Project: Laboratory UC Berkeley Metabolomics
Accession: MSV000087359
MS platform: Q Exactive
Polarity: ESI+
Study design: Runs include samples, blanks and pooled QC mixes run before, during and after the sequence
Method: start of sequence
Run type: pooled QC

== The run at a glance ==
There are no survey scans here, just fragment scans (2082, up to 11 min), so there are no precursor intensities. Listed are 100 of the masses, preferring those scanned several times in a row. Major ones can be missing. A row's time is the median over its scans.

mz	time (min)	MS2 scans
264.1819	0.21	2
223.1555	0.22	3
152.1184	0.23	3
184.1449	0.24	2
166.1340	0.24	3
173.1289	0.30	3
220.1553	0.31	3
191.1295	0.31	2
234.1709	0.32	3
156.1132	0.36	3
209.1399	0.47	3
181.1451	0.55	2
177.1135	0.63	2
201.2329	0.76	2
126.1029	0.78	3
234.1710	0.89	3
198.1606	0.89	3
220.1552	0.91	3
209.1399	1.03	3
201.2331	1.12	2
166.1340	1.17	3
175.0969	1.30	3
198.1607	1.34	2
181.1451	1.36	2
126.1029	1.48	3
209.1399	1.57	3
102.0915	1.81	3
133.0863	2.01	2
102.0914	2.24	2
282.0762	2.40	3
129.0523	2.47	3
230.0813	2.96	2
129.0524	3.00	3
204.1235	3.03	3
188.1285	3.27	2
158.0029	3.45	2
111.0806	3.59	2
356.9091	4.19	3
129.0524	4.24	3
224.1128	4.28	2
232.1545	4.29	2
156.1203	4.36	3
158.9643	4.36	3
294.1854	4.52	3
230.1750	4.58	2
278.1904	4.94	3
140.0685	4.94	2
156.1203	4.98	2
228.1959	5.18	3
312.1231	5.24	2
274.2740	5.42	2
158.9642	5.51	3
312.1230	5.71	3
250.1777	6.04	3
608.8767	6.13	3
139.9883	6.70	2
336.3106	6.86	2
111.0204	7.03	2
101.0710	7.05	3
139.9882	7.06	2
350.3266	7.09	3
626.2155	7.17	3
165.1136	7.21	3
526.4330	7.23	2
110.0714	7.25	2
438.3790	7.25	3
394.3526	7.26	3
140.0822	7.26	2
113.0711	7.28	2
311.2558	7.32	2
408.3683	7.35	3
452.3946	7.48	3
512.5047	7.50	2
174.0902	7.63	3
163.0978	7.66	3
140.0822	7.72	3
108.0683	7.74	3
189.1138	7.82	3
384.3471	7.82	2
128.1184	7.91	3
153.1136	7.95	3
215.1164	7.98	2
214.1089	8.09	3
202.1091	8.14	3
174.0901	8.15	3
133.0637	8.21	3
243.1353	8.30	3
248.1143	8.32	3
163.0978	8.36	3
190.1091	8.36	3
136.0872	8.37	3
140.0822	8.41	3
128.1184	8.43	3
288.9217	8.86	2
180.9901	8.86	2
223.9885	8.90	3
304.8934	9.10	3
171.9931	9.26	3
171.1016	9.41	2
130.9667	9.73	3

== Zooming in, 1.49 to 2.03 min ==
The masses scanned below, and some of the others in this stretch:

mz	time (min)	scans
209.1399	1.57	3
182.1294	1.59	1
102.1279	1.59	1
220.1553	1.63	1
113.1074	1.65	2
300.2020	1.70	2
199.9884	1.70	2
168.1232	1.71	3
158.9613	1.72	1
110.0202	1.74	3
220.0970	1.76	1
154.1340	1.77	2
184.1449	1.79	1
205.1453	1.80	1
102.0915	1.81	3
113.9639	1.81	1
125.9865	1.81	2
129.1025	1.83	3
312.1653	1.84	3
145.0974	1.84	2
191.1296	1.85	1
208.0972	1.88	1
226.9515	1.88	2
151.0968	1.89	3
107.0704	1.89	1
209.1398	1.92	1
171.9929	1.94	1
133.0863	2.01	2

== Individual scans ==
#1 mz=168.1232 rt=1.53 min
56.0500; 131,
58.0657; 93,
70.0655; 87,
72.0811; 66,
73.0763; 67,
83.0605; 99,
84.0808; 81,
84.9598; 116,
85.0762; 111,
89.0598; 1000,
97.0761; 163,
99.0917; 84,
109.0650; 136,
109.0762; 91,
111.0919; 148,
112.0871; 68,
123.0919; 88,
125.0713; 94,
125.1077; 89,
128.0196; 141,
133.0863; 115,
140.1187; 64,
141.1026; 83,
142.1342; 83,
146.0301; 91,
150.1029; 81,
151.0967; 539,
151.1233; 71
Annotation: Losses from the precursor: NH3 to 151.0967, H2O + NH3 to 133.0863. Fragments with one fitting formula: 151.0967 C6H15O4+, 140.1187 C7H14N3+, 125.1077 C7H13N2+, 123.0919 C7H11N2+, 112.0871 C5H10N3+, 111.0919 C6H11N2+, 109.0762 C6H9N2+, 99.0917 C5H11N2+, 97.0761 C5H9N2+, 85.0762 C4H9N2+, 83.0605 C4H7N2+, 73.0763 C3H9N2+.

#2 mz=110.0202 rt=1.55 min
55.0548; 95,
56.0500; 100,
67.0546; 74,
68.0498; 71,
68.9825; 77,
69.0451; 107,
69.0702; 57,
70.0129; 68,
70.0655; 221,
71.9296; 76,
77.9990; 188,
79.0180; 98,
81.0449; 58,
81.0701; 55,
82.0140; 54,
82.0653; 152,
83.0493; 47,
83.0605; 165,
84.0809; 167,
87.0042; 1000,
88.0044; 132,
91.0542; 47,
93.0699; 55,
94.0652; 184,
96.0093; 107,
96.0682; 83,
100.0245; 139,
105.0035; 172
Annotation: Likely inorganic or metal-containing ion. This scan alone may not settle the call. Confidence 0.89.

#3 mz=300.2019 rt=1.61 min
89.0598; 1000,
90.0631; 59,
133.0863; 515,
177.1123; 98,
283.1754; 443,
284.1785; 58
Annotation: Likely Hexaethylene glycol, OCCOCCOCCOCCOCCOCCO (C12H26O7, [M+NH4]+). Confidence 0.81.
Annotated peaks:
  283.1754 C12H27O7+ (loss of NH3)
  133.0863 C6H13O3+ (piece *CCOCCOCCO)
  89.0598 C4H9O2+ (piece *CCOCCO)
Chance of each structure for C12H26O7 [M+NH4]+:
  Hexaethylene glycol, OCCOCCOCCOCCOCCOCCO 81%
  something else 19%

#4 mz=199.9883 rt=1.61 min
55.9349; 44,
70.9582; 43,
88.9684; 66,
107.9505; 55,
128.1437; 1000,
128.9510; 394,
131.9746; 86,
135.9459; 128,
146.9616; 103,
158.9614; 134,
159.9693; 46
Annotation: Likely inorganic or metal-containing ion. Confidence 0.80.

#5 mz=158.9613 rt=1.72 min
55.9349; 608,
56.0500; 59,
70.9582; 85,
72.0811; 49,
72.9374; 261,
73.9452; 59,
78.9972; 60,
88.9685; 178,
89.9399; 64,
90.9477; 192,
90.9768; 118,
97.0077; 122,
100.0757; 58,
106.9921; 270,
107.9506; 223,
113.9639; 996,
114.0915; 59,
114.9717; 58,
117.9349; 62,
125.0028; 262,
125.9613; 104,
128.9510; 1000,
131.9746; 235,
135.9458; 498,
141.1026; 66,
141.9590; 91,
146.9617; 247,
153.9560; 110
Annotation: Likely salt cluster ion. Confidence 0.80.

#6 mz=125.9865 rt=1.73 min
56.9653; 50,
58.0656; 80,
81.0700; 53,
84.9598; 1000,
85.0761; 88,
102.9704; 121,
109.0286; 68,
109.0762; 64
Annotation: Reads as calcium adduct ion (CaC3H4NO2+). Confidence 0.65.

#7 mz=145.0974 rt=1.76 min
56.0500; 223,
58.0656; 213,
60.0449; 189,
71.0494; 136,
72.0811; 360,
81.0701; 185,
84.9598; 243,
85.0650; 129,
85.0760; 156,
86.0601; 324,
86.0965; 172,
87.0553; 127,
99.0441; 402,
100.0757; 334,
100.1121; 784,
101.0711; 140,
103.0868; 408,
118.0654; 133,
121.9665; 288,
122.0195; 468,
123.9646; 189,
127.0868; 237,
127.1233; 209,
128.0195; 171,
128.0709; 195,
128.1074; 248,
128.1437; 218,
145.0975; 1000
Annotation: Likely formula C6H12N2O2 ([M+H]+, ion C6H13N2O2+). Confidence 0.83.
Annotated peaks:
  145.0975 C6H13N2O2+ precursor
  128.0709 C6H10NO2+ (loss of NH3)
  127.0868 C6H11N2O+ (loss of H2O)
  103.0868 C4H11N2O+ (loss of C2H2O)
  101.0711 C4H9N2O+ (loss of C2H4O)
  100.0757 C5H10NO+ (loss of CH3NO)
  99.0441 C5H7O2+ (loss of CH6N2)
  87.0553 C3H7N2O+ (loss of C3H6O)
  86.0965 C5H12N+ (loss of CHNO2)
  86.0601 C4H8NO+ (loss of C2H5NO)
  85.0760 C4H9N2+ (loss of C2H4O2)
  85.0650 C5H9O+ (loss of CH4N2O)
  72.0811 C4H10N+ (loss of C2H3NO2)
  71.0494 C4H7O+ (loss of C2H6N2O)
  60.0449 C2H6NO+ (loss of C4H7NO)
  58.0656 C3H8N+ (loss of C3H5NO2)
  56.0500 C3H6N+ (loss of C3H7NO2)

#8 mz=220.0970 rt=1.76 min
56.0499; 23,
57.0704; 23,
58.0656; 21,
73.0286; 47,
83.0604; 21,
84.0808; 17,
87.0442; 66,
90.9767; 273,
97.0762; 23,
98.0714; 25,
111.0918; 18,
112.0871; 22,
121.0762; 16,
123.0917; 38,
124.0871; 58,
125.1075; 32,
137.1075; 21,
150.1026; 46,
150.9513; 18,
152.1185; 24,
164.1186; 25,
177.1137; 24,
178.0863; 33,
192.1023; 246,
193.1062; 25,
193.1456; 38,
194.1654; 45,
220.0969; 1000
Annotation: Ion formula probably C12H14NO3+.

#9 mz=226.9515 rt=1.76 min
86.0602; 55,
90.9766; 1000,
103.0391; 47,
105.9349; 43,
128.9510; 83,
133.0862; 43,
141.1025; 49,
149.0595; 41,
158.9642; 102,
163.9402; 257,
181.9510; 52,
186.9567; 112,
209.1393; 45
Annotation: Likely salt cluster ion. Confidence 0.80.

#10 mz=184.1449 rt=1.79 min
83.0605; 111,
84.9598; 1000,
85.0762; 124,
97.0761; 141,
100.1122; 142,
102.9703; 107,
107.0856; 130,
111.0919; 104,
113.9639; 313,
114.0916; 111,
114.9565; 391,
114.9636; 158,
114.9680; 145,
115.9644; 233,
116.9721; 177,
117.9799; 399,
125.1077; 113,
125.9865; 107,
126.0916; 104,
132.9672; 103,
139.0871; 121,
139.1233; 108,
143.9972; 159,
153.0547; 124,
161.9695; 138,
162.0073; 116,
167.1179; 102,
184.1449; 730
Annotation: Ion formula probably C9H18N3O+. The call may need more than this one scan. Much of the strong signal is not assigned to this ion.

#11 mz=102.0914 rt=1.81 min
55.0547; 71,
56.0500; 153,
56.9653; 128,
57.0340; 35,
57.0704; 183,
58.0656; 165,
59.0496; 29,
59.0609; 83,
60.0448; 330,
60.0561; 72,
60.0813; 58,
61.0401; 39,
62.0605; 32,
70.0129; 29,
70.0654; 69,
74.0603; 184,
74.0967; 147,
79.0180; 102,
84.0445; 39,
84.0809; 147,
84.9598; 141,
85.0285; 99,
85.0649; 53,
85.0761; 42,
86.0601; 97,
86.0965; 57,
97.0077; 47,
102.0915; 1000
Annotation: The ion is C5H12NO+. Confidence 0.99.
Annotated peaks:
  102.0915 C5H12NO+ precursor
  86.0601 C4H8NO+ (loss of CH4)
  85.0649 C5H9O+ (loss of NH3)
  84.0809 C5H10N+ (loss of H2O)
  74.0967 C4H12N+ (loss of CO)
  74.0603 C3H8NO+ (loss of C2H4)
  70.0654 C4H8N+ (loss of CH4O)
  62.0605 C2H8NO+ (loss of C3H4)
  60.0813 C3H10N+ (loss of C2H2O)
  60.0448 C2H6NO+ (loss of C3H6)
  59.0496 C3H7O+ (loss of C2H5N)
  58.0656 C3H8N+ (loss of C2H4O)
  57.0704 C4H9+ (loss of CH3NO)
  57.0340 C3H5O+ (loss of C2H7N)
  56.0500 C3H6N+ (loss of C2H6O)
  55.0547 C4H7+ (loss of CH5NO)

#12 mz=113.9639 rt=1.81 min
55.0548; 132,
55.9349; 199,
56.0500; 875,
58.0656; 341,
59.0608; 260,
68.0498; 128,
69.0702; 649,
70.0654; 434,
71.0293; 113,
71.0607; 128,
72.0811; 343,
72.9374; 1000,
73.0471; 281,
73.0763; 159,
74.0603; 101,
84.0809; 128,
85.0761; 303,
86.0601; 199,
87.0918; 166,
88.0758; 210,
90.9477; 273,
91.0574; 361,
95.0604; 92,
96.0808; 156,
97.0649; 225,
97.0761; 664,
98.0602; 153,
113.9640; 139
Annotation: Reads as iron adduct ion (FeC2H4NO+). This scan alone may not settle the call. Confidence 0.95.

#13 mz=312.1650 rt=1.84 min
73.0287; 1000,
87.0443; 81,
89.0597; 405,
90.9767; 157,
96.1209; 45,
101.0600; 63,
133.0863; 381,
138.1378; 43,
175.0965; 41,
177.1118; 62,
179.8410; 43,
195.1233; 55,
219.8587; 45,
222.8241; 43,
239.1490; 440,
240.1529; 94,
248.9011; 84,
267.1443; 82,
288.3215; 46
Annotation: Likely formula C12H22O8 ([M+NH4]+, ion C12H26NO8+). Confidence 0.73. Likely class: Carboxylic acids and derivatives.
Annotated peaks:
  267.1443 C11H23O7+ (loss of CH3NO)
  239.1490 C10H23O6+ (loss of C2H3NO2)
  195.1233 C8H19O5+
  177.1118 C8H17O4+
  175.0965 C8H15O4+
  133.0863 C6H13O3+
  101.0600 C5H9O2+
  89.0597 C4H9O2+
  87.0443 C4H7O2+
  73.0287 C3H5O2+
Chance of each structure for C12H22O8 [M+NH4]+:
  O=COCCOCCOCCOCCOCCOC=O (in silico) 18%
  something else 82%

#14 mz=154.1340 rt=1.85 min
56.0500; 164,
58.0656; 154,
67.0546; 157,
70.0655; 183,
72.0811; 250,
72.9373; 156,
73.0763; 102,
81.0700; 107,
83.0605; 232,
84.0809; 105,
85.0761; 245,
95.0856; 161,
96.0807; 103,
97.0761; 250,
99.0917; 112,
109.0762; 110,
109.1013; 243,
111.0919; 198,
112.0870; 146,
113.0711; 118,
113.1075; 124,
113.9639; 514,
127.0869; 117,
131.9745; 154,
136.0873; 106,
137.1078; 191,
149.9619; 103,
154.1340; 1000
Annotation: Ion formula probably C8H16N3+. Confidence 0.65.
Annotated peaks:
  154.1340 C8H16N3+ precursor
  137.1078 C8H13N2+ (loss of NH3)
  113.1075 C6H13N2+ (loss of C2H3N)
  112.0870 C5H10N3+ (loss of C3H6)
  111.0919 C6H11N2+ (loss of C2H5N)
  109.0762 C6H9N2+ (loss of C2H7N)
  99.0917 C5H11N2+ (loss of C3H5N)
  97.0761 C5H9N2+ (loss of C3H7N)
  96.0807 C6H10N+ (loss of C2H6N2)
  95.0856 C7H11+ (loss of CH5N3)
  85.0761 C4H9N2+ (loss of C4H7N)
  84.0809 C5H10N+ (loss of C3H6N2)
  83.0605 C4H7N2+ (loss of C4H9N)
  81.0700 C6H9+ (loss of C2H7N3)
  73.0763 C3H9N2+ (loss of C5H7N)
  72.0811 C4H10N+ (loss of C4H6N2)
  70.0655 C4H8N+ (loss of C4H8N2)
  67.0546 C5H7+ (loss of C3H9N3)
  58.0656 C3H8N+ (loss of C5H8N2)
  56.0500 C3H6N+ (loss of C5H10N2)

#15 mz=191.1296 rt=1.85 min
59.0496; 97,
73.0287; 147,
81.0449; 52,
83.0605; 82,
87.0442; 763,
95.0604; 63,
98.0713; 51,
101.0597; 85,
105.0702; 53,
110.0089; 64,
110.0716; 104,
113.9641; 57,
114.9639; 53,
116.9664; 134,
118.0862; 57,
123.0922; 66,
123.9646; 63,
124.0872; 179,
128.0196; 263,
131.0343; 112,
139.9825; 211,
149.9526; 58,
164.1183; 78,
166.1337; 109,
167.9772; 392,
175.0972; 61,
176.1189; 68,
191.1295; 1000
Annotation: Ion formula probably C10H15N4+. The call may need more than this one scan. Much of the strong signal is not assigned to this ion.

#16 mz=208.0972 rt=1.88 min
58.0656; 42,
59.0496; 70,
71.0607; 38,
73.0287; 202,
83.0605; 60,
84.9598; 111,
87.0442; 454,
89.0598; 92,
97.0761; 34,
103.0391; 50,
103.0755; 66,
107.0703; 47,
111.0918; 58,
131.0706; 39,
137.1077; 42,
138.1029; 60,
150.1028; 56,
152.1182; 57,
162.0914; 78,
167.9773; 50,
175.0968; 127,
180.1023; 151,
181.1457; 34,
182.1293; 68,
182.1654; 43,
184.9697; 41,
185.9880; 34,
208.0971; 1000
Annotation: Likely formula C11H13NO3 ([M+H]+, ion C11H14NO3+). Confidence 0.80.
Annotated peaks:
  208.0971 C11H14NO3+ precursor
  180.1023 C10H14NO2+ (loss of CO)
  162.0914 C10H12NO+ (loss of CH2O2)
  131.0706 C6H11O3+ (loss of C5H3N)
  103.0755 C5H11O2+
  103.0391 C4H7O3+
  87.0442 C4H7O2+
  73.0287 C3H5O2+
  59.0496 C3H7O+
  58.0656 C3H8N+

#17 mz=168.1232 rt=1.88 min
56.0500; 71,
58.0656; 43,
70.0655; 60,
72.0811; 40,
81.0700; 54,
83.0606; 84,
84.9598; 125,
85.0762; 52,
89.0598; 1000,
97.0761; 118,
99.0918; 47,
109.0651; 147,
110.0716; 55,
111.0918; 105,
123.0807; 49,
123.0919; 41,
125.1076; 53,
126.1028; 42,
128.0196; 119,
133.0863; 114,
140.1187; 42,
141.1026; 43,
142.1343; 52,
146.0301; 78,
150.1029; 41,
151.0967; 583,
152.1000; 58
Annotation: Losses from the precursor: NH3 to 151.0967, H2O + NH3 to 133.0863. Fragments with one fitting formula: 151.0967 C6H15O4+, 125.1076 C7H13N2+, 111.0918 C6H11N2+, 110.0716 C5H8N3+, 97.0761 C5H9N2+, 85.0762 C4H9N2+, 83.0606 C4H7N2+.

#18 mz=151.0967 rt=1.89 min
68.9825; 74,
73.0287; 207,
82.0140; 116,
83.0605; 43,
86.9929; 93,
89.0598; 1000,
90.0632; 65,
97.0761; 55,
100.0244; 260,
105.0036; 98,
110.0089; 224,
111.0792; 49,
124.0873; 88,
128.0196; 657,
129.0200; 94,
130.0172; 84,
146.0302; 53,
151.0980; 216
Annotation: [M+H]+ of C6H14O4; a weak lead is Triethylene glycol, OCCOCCOCCO or something close to it.

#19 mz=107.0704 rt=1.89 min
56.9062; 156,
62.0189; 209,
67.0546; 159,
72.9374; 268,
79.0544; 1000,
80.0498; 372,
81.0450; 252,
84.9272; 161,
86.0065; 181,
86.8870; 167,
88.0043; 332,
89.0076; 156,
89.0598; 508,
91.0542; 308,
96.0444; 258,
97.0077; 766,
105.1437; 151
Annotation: The ion is C4H11O3+. Much of the strong signal is not assigned to this ion.

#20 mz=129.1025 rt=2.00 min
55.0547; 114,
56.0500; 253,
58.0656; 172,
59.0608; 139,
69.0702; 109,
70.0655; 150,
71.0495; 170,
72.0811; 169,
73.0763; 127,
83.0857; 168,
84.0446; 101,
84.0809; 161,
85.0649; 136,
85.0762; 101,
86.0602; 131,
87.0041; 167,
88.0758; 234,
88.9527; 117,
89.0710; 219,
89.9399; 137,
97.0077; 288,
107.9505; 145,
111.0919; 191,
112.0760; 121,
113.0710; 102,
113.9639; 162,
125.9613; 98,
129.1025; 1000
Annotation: The ion is C6H13N2O+. Confidence 0.99.
Annotated peaks:
  129.1025 C6H13N2O+ precursor
  113.0710 C5H9N2O+ (loss of CH4)
  112.0760 C6H10NO+ (loss of NH3)
  111.0919 C6H11N2+ (loss of H2O)
  89.0710 C3H9N2O+ (loss of C3H4)
  88.0758 C4H10NO+ (loss of C2H3N)
  86.0602 C4H8NO+ (loss of C2H5N)
  85.0762 C4H9N2+ (loss of C2H4O)
  85.0649 C5H9O+ (loss of CH4N2)
  84.0809 C5H10N+ (loss of CH3NO)
  84.0446 C4H6NO+ (loss of C2H7N)
  73.0763 C3H9N2+ (loss of C3H4O)
  72.0811 C4H10N+ (loss of C2H3NO)
  71.0495 C4H7O+ (loss of C2H6N2)
  70.0655 C4H8N+ (loss of C2H5NO)
  69.0702 C5H9+ (loss of CH4N2O)
  59.0608 C2H7N2+ (loss of C4H6O)
  58.0656 C3H8N+ (loss of C3H5NO)
  56.0500 C3H6N+ (loss of C3H7NO)
  55.0547 C4H7+ (loss of C2H6N2O)

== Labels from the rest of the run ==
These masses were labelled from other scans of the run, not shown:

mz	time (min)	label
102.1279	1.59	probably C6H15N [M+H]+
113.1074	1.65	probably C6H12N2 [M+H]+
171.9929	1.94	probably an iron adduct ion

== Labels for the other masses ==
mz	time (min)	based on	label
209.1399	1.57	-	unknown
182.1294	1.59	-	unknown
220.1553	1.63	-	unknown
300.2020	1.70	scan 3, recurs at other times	likely Hexaethylene glycol, C12H26O7 [M+NH4]+, usually a lab contaminant (perhaps background, or a peak's tail)
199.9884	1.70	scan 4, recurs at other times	probably an inorganic or metal-containing ion (perhaps background, or a peak's tail)
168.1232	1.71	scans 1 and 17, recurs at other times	unknown (perhaps background, or a peak's tail)
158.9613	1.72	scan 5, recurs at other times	probably a salt cluster ion (perhaps background, or a peak's tail)
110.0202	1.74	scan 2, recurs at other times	probably an inorganic or metal-containing ion (perhaps background, or a peak's tail)
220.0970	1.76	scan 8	tentatively C12H14NO3+
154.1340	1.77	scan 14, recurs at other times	tentatively C8H16N3+ (perhaps background, or a peak's tail)
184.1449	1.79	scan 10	tentatively C9H18N3O+ (the spectrum may be mixed)
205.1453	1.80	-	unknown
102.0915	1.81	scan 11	C5H12NO+
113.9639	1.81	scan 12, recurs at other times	probably an iron adduct ion (perhaps background, or a peak's tail)
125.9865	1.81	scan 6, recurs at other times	probably a calcium adduct ion (perhaps background, or a peak's tail)
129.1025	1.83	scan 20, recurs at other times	C6H13N2O+ (perhaps background, or a peak's tail)
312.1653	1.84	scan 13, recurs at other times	probably C12H22O8 [M+NH4]+ (perhaps background, or a peak's tail)
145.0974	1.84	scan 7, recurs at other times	probably C6H12N2O2 [M+H]+ (perhaps background, or a peak's tail)
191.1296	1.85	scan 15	tentatively C10H15N4+ (the spectrum may be mixed)
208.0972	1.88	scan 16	probably C11H13NO3 [M+H]+
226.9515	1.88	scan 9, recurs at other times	probably a salt cluster ion (perhaps background, or a peak's tail)
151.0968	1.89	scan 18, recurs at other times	tentatively Triethylene glycol or an isomer, C6H14O4 [M+H]+, usually a lab contaminant (perhaps background, or a peak's tail)
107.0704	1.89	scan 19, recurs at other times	probably C4H11O3+ (the spectrum may be mixed) (perhaps background, or a peak's tail)
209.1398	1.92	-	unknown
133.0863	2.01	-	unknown